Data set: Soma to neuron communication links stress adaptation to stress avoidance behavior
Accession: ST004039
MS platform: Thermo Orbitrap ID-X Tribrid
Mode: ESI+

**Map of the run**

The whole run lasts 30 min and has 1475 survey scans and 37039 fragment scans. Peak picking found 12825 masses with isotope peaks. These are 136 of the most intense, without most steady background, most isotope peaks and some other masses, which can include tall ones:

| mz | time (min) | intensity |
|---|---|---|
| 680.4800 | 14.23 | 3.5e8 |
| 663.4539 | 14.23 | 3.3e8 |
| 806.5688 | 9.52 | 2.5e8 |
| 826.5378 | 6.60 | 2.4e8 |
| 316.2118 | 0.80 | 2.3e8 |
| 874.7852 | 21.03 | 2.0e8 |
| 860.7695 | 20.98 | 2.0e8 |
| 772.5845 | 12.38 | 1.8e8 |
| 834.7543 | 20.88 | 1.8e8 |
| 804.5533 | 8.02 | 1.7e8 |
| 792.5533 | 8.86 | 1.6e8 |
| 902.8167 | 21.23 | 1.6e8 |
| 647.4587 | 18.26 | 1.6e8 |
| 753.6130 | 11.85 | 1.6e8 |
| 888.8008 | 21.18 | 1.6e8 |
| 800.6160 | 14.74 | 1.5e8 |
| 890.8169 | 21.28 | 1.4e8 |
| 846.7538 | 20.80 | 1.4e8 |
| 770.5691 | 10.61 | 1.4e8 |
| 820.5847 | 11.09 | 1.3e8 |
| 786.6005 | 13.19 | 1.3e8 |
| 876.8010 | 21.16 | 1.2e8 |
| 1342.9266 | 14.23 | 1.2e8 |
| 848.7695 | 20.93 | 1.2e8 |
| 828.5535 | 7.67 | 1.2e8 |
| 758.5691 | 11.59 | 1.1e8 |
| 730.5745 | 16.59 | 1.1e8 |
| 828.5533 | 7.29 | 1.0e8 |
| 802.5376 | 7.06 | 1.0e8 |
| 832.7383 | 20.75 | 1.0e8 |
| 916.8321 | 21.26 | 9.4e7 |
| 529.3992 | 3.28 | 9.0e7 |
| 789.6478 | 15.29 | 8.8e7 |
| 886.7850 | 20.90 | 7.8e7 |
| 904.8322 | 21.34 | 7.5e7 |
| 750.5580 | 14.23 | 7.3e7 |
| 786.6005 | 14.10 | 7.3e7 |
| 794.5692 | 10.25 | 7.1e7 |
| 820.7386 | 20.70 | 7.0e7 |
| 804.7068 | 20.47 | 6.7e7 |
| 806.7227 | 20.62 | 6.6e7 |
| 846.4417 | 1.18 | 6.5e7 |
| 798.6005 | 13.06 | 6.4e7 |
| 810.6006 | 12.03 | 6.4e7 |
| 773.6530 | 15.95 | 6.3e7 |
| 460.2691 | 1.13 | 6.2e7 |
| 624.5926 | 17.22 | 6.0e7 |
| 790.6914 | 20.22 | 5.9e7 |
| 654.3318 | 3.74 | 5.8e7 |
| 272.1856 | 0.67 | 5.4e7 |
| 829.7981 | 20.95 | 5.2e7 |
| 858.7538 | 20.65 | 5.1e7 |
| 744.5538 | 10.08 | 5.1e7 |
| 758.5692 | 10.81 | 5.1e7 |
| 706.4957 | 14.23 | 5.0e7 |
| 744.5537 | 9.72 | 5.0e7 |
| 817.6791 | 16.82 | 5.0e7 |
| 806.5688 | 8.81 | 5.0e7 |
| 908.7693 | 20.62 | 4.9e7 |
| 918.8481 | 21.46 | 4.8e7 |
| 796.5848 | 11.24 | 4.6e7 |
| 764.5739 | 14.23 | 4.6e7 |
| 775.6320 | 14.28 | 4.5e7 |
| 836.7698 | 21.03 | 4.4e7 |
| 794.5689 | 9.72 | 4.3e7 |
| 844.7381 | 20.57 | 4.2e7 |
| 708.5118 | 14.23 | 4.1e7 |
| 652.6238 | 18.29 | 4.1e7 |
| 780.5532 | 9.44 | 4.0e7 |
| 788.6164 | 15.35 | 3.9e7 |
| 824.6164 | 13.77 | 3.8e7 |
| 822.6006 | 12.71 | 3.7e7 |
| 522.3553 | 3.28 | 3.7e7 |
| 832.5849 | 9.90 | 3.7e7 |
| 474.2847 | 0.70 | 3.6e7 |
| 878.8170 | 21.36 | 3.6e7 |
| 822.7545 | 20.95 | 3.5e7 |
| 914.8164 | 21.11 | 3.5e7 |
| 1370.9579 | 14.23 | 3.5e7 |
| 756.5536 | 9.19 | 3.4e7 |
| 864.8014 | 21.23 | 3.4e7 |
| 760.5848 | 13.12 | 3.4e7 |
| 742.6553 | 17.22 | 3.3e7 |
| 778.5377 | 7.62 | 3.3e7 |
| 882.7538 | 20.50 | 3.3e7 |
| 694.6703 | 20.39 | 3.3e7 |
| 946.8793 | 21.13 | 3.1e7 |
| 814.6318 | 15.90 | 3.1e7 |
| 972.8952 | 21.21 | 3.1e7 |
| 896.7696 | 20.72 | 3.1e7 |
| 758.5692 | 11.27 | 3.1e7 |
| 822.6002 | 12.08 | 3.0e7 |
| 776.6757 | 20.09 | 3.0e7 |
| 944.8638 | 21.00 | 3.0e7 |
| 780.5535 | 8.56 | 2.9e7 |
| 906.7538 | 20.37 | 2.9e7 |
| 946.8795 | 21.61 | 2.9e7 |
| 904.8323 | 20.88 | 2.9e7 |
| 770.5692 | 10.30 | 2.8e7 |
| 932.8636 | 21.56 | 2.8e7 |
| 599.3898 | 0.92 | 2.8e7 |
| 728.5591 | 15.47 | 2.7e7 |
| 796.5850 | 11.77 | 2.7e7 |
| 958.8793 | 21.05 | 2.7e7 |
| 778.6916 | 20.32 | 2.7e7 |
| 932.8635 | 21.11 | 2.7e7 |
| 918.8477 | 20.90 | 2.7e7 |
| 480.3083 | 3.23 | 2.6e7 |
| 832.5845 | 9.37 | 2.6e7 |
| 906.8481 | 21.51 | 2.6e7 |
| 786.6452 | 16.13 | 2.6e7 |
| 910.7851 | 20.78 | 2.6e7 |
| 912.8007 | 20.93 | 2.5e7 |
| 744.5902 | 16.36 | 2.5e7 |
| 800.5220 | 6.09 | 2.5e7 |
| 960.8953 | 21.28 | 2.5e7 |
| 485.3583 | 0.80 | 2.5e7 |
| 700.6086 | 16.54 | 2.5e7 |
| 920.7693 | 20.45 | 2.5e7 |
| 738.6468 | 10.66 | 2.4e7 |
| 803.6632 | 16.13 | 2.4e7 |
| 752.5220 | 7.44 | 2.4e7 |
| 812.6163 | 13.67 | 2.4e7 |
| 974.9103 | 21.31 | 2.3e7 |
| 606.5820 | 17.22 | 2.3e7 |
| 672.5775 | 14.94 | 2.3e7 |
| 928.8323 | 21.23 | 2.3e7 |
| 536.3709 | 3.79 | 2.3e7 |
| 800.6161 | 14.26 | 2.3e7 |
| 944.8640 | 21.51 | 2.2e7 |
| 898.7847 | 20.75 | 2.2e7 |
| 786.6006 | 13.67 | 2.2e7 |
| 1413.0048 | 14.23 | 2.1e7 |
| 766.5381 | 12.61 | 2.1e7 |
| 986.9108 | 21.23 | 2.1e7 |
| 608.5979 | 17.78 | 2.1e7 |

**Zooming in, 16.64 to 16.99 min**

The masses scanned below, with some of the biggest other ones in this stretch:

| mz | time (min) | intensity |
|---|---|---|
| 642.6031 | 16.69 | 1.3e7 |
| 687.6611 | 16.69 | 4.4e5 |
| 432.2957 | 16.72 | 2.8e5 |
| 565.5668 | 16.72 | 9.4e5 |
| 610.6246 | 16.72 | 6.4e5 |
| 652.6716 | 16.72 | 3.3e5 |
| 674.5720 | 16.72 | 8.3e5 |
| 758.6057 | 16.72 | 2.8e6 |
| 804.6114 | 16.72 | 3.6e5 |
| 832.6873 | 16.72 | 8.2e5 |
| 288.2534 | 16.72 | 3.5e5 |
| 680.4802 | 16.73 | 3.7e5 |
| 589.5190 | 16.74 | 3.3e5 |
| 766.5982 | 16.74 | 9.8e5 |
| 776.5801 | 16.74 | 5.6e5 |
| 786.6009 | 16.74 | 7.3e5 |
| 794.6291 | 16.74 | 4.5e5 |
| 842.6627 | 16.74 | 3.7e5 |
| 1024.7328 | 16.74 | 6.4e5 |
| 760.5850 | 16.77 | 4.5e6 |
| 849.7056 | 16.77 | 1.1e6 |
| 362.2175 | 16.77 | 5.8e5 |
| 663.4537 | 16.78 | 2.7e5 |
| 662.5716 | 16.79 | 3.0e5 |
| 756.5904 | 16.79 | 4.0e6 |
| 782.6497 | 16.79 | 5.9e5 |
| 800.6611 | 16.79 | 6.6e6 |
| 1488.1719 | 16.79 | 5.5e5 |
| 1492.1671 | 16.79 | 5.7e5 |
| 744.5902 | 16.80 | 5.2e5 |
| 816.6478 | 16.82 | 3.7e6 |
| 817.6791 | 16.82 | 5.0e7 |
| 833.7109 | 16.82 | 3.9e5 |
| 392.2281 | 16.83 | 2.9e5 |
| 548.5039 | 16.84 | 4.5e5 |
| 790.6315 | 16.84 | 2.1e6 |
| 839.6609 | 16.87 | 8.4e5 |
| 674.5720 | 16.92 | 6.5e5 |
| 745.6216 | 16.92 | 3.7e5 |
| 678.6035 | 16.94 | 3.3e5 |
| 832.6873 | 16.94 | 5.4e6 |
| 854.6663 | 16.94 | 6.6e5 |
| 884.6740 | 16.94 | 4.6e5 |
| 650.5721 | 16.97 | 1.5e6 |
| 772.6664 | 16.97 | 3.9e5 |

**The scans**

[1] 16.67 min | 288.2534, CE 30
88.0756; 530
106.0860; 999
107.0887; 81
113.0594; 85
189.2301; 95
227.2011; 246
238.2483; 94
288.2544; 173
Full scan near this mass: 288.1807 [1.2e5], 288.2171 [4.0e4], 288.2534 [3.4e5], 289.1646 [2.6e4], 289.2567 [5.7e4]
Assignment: [M+H]+ of C16H33NO3: Lauryl diethanolamide, CCCCCCCCCCCC(=O)N(CCO)CCO, or an isomer much like it. (p = 0.98). Class: Fatty Acyls.
Assigned peaks: 288.2544: precursor | 227.2011: C14H27O2+ | 113.0594: C6H9O2+ | 106.0860: C4H12NO2+ | 88.0756: C4H10NO+
Chance of each structure for C16H33NO3 [M+H]+: Lauryl diethanolamide, CCCCCCCCCCCC(=O)N(CCO)CCO 0.16 | something else 0.84

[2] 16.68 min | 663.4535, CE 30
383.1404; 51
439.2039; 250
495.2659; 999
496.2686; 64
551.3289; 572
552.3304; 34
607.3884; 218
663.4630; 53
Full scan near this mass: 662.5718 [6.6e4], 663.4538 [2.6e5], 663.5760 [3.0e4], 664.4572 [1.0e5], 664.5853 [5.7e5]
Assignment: [M+H]+, C42H63O4P, CC(C)(C)c1ccc(OP(=O)(Oc2ccc(C(C)(C)C)cc2C(C)(C)C)Oc2ccc(C(C)(C)C)cc2C(C)(C)C)c(C(C)(C)C)c1, Tris(2,4-di-tert-butylphenyl)phosphate [level 2]. Compound class: Organic acids and derivatives / Organic phosphoric acids and derivatives.
Assigned peaks: 607.3884: C38H56O4P+ | 551.3289: C34H48O4P+ | 495.2659: C30H40O4P+ | 439.2039: C26H32O4P+ | 383.1404: C22H24O4P+

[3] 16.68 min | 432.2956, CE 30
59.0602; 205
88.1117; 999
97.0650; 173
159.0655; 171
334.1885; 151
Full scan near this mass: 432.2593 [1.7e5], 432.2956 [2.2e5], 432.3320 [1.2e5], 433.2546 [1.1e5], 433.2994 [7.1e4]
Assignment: Tentative composition C22H42NO7+. A better scan would help confirm this. (p = 0.71) The spectrum may be mixed.
Assigned peaks: 159.0655: C7H11O4+ | 97.0650: C6H9O+ | 88.1117: C5H14N+

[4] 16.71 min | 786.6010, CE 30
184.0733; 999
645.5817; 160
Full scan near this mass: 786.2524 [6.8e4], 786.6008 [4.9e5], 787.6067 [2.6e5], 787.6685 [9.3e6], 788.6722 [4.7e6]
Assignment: Composition C44H85NO8P+; not identified further. (p = 1.00). Class: Glycerophospholipids.
Assigned peaks: 645.5817: C42H77O4+ | 184.0733: C5H15NO4P+

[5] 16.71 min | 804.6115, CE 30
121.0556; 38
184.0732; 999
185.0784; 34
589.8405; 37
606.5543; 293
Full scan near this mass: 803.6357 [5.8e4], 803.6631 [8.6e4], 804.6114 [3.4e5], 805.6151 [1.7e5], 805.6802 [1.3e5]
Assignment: Composition C44H87NO9P+; not identified further. (p = 0.94). Class: Glycerophospholipids.
Assigned peaks: 184.0732: C5H15NO4P+

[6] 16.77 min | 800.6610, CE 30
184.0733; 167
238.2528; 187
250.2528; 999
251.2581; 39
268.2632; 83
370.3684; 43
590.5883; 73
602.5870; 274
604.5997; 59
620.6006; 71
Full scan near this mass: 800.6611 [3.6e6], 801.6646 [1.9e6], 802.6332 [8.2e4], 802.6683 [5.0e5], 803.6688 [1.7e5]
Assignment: [M+H]+ of HexCer 40:1;O3, C46H89NO9. (p = 0.95).
Assigned peaks: 602.5870: C40H76NO2+ | 370.3684: C23H48NO2+ | 268.2632: C17H34NO+ | 250.2528: C17H32N+ | 238.2528: C16H32N+

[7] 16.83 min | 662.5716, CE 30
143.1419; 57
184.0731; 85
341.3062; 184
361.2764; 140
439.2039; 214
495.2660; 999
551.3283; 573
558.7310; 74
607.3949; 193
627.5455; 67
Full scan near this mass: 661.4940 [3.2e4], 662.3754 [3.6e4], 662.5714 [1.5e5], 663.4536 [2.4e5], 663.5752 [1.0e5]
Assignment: Composition C41H76NO5+; not identified further. Some main peaks are unassigned, so the spectrum may be mixed.

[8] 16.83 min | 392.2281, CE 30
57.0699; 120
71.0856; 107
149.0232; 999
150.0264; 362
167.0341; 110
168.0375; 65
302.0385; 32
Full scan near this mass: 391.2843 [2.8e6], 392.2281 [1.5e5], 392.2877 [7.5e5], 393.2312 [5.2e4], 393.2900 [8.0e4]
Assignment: Tentative composition C18H34NO8+. The call may need more than this one scan. (p = 0.62) The spectrum may be mixed.
Assigned peaks: 167.0341: C8H7O4+ | 149.0232: C8H5O3+ | 71.0856: C5H11+ | 57.0699: C4H9+

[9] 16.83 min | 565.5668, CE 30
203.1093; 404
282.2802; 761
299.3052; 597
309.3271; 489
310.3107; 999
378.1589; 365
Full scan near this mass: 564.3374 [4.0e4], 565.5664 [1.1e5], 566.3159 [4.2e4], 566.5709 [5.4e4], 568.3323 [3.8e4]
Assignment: Tentatively N-[2-(hexadecanoylamino)ethyl]octadecanamide, CCCCCCCCCCCCCCCCCC(=O)NCCNC(=O)CCCCCCCCCCCCCCC or a related isomer (C36H72N2O2, [M+H]+).

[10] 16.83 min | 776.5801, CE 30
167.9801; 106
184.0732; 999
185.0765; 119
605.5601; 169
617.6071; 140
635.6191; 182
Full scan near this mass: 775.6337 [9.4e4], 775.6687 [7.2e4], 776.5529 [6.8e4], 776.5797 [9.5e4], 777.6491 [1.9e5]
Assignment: Likely the lipid PS O-36:1 (C42H82NO9P, [M+H]+). A better scan would help confirm this. (p = 0.89) The spectrum may be mixed.
Assigned peaks: 184.0732: C5H15NO4P+

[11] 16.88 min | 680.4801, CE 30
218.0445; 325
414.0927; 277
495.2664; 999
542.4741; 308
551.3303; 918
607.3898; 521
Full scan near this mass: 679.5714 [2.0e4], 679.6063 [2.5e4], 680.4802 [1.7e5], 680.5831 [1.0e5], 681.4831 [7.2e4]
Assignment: Tentative composition C42H67NO4P+. A better scan would help confirm this.

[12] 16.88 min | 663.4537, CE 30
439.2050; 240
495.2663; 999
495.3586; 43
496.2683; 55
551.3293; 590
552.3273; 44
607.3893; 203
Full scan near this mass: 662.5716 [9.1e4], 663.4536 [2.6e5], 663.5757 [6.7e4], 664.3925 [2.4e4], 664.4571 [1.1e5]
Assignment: Likely Tris(2,4-di-tert-butylphenyl)phosphate, CC(C)(C)c1ccc(OP(=O)(Oc2ccc(C(C)(C)C)cc2C(C)(C)C)Oc2ccc(C(C)(C)C)cc2C(C)(C)C)c(C(C)(C)C)c1 (C42H63O4P, [M+H]+). (p = 0.82). Class: Organic phosphoric acids and derivatives.
Assigned peaks: 607.3893: C38H56O4P+ | 495.3586: C29H52O4P+ | 495.2663: C30H40O4P+
Chance of each structure for C42H63O4P [M+H]+: Tris(2,4-di-tert-butylphenyl)phosphate, CC(C)(C)c1ccc(OP(=O)(Oc2ccc(C(C)(C)C)cc2C(C)(C)C)Oc2ccc(C(C)(C)C)cc2C(C)(C)C)c(C(C)(C)C)c1 0.82 | something else 0.18

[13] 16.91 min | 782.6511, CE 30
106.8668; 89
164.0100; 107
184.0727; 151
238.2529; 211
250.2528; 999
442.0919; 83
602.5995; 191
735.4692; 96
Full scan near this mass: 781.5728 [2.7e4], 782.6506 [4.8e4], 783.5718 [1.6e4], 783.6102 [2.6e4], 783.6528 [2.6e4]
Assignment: Appears at about the same time as scan 6, and the two masses fit one molecule, C46H89NO9, as [M+H]+ there and [M+H-H2O]+ here. That would make the ion C46H88NO8+.
Assigned peaks: 250.2528: C17H32N+ | 238.2529: C16H32N+

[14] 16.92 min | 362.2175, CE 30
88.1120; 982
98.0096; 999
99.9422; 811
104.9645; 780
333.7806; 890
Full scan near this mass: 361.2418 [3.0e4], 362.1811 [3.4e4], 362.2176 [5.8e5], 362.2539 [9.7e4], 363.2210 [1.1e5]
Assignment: Tentative composition C17H32NO7+. A better scan would help confirm this. Some main peaks are unassigned, so the spectrum may be mixed.

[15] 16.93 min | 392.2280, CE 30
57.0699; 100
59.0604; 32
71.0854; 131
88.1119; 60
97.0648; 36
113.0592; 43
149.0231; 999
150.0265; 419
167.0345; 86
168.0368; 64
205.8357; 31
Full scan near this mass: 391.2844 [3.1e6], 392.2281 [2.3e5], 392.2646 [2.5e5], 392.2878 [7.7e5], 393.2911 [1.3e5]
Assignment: Tentative composition C18H34NO8+. This ion alone may not settle the call. (p = 0.70) The spectrum may be mixed.
Assigned peaks: 167.0345: C8H7O4+ | 149.0231: C8H5O3+ | 113.0592: C6H9O2+ | 88.1119: C5H14N+ | 71.0854: C5H11+ | 57.0699: C4H9+

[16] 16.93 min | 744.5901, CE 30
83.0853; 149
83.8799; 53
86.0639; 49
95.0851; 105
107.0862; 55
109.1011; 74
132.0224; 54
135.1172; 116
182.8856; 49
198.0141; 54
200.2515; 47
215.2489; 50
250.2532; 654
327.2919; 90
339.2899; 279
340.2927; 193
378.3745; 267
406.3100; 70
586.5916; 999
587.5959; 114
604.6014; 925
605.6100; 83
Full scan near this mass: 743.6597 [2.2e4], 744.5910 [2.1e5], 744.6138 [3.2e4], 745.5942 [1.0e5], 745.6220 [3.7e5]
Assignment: Tentative composition C42H83NO7P+.
Assigned peaks: 604.6014: C40H78NO2+ | 586.5916: C40H76NO+ | 406.3100: C28H40NO+ | 250.2532: C17H32N+ | 135.1172: C10H15+ | 109.1011: C8H13+ | 107.0862: C8H11+ | 95.0851: C7H11+ | 83.0853: C6H11+

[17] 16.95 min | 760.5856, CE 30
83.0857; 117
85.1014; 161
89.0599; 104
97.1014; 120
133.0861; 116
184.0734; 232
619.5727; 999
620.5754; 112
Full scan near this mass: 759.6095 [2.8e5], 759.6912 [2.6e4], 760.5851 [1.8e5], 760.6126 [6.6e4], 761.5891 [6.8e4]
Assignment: Composition C42H83NO8P+; not identified further.

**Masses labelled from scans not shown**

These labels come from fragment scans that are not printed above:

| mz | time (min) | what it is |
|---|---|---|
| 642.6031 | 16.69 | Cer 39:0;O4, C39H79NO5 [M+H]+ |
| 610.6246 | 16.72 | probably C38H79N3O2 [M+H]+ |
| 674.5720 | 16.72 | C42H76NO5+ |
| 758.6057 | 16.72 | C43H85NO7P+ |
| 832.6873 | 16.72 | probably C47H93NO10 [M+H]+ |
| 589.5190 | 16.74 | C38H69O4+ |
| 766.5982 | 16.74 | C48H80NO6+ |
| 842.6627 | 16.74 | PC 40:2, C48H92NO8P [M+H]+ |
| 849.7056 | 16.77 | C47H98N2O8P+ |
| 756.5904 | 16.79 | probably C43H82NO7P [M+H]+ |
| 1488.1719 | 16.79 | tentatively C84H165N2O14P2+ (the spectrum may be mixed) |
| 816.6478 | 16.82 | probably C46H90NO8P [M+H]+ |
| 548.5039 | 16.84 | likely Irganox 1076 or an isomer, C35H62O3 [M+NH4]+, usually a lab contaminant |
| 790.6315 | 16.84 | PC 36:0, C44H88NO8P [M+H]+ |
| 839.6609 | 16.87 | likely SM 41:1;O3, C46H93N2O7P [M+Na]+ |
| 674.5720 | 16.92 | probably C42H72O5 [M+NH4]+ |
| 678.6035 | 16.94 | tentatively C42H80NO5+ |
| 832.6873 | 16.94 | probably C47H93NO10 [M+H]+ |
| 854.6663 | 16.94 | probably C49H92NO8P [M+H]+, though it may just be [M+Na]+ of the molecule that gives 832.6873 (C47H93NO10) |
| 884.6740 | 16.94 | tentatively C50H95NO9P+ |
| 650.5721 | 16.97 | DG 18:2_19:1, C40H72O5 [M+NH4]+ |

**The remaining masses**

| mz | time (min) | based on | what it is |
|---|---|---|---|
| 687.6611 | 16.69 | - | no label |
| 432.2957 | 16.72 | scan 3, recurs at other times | tentatively C22H42NO7+ (the spectrum may be mixed) (perhaps background, or a peak's tail) |
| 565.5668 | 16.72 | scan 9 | tentatively N-[2-(hexadecanoylamino)ethyl]octadecanamide or an isomer, C36H72N2O2 [M+H]+, usually a lab contaminant |
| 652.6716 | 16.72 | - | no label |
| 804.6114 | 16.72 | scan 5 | C44H87NO9P+ |
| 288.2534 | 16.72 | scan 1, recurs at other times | Lauryl diethanolamide or an isomer, C16H33NO3 [M+H]+, usually a lab contaminant (perhaps background, or a peak's tail) |
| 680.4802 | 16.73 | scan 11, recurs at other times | tentatively C42H67NO4P+ (perhaps background, or a peak's tail) |
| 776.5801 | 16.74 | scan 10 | likely PS O-36:1, C42H82NO9P [M+H]+ (the spectrum may be mixed) |
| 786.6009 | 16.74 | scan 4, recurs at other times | C44H85NO8P+ (perhaps background, or a peak's tail) |
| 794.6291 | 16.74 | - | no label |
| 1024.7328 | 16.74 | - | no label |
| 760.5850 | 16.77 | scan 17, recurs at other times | probably C42H83NO8P+ (perhaps background, or a peak's tail) |
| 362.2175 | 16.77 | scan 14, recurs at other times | tentatively C17H32NO7+ (the spectrum may be mixed) (perhaps background, or a peak's tail) |
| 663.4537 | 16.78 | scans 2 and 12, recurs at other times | putatively Tris(2,4-di-tert-butylphenyl)phosphate, C42H63O4P [M+H]+, usually a lab contaminant (perhaps background, or a peak's tail) |
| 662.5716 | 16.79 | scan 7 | probably C41H76NO5+ (the spectrum may be mixed) |
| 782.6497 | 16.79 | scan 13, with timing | probably [M+H-H2O]+ of the molecule that gives 800.6611 (HexCer 40:1;O3) |
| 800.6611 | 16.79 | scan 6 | HexCer 40:1;O3, C46H89NO9 [M+H]+ |
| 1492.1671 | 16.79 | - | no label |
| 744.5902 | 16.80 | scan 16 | tentatively C42H83NO7P+ |
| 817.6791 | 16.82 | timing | probably [M+H]+ of the molecule that gives 839.6609 (likely SM 41:1;O3) |
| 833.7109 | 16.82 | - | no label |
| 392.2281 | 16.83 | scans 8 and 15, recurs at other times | tentatively C18H34NO8+ (the spectrum may be mixed) (perhaps background, or a peak's tail) |
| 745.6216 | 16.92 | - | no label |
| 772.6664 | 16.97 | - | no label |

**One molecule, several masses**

- At 16.79 min, 2 masses probably come from one molecule, HexCer 40:1;O3 (C46H89NO9): 800.6611 [M+H]+ and 782.6497 [M+H-H2O]+.
- At 16.87 min, 2 masses probably come from one molecule, likely SM 41:1;O3 (C46H93N2O7P): 839.6609 [M+Na]+ and 817.6791 [M+H]+.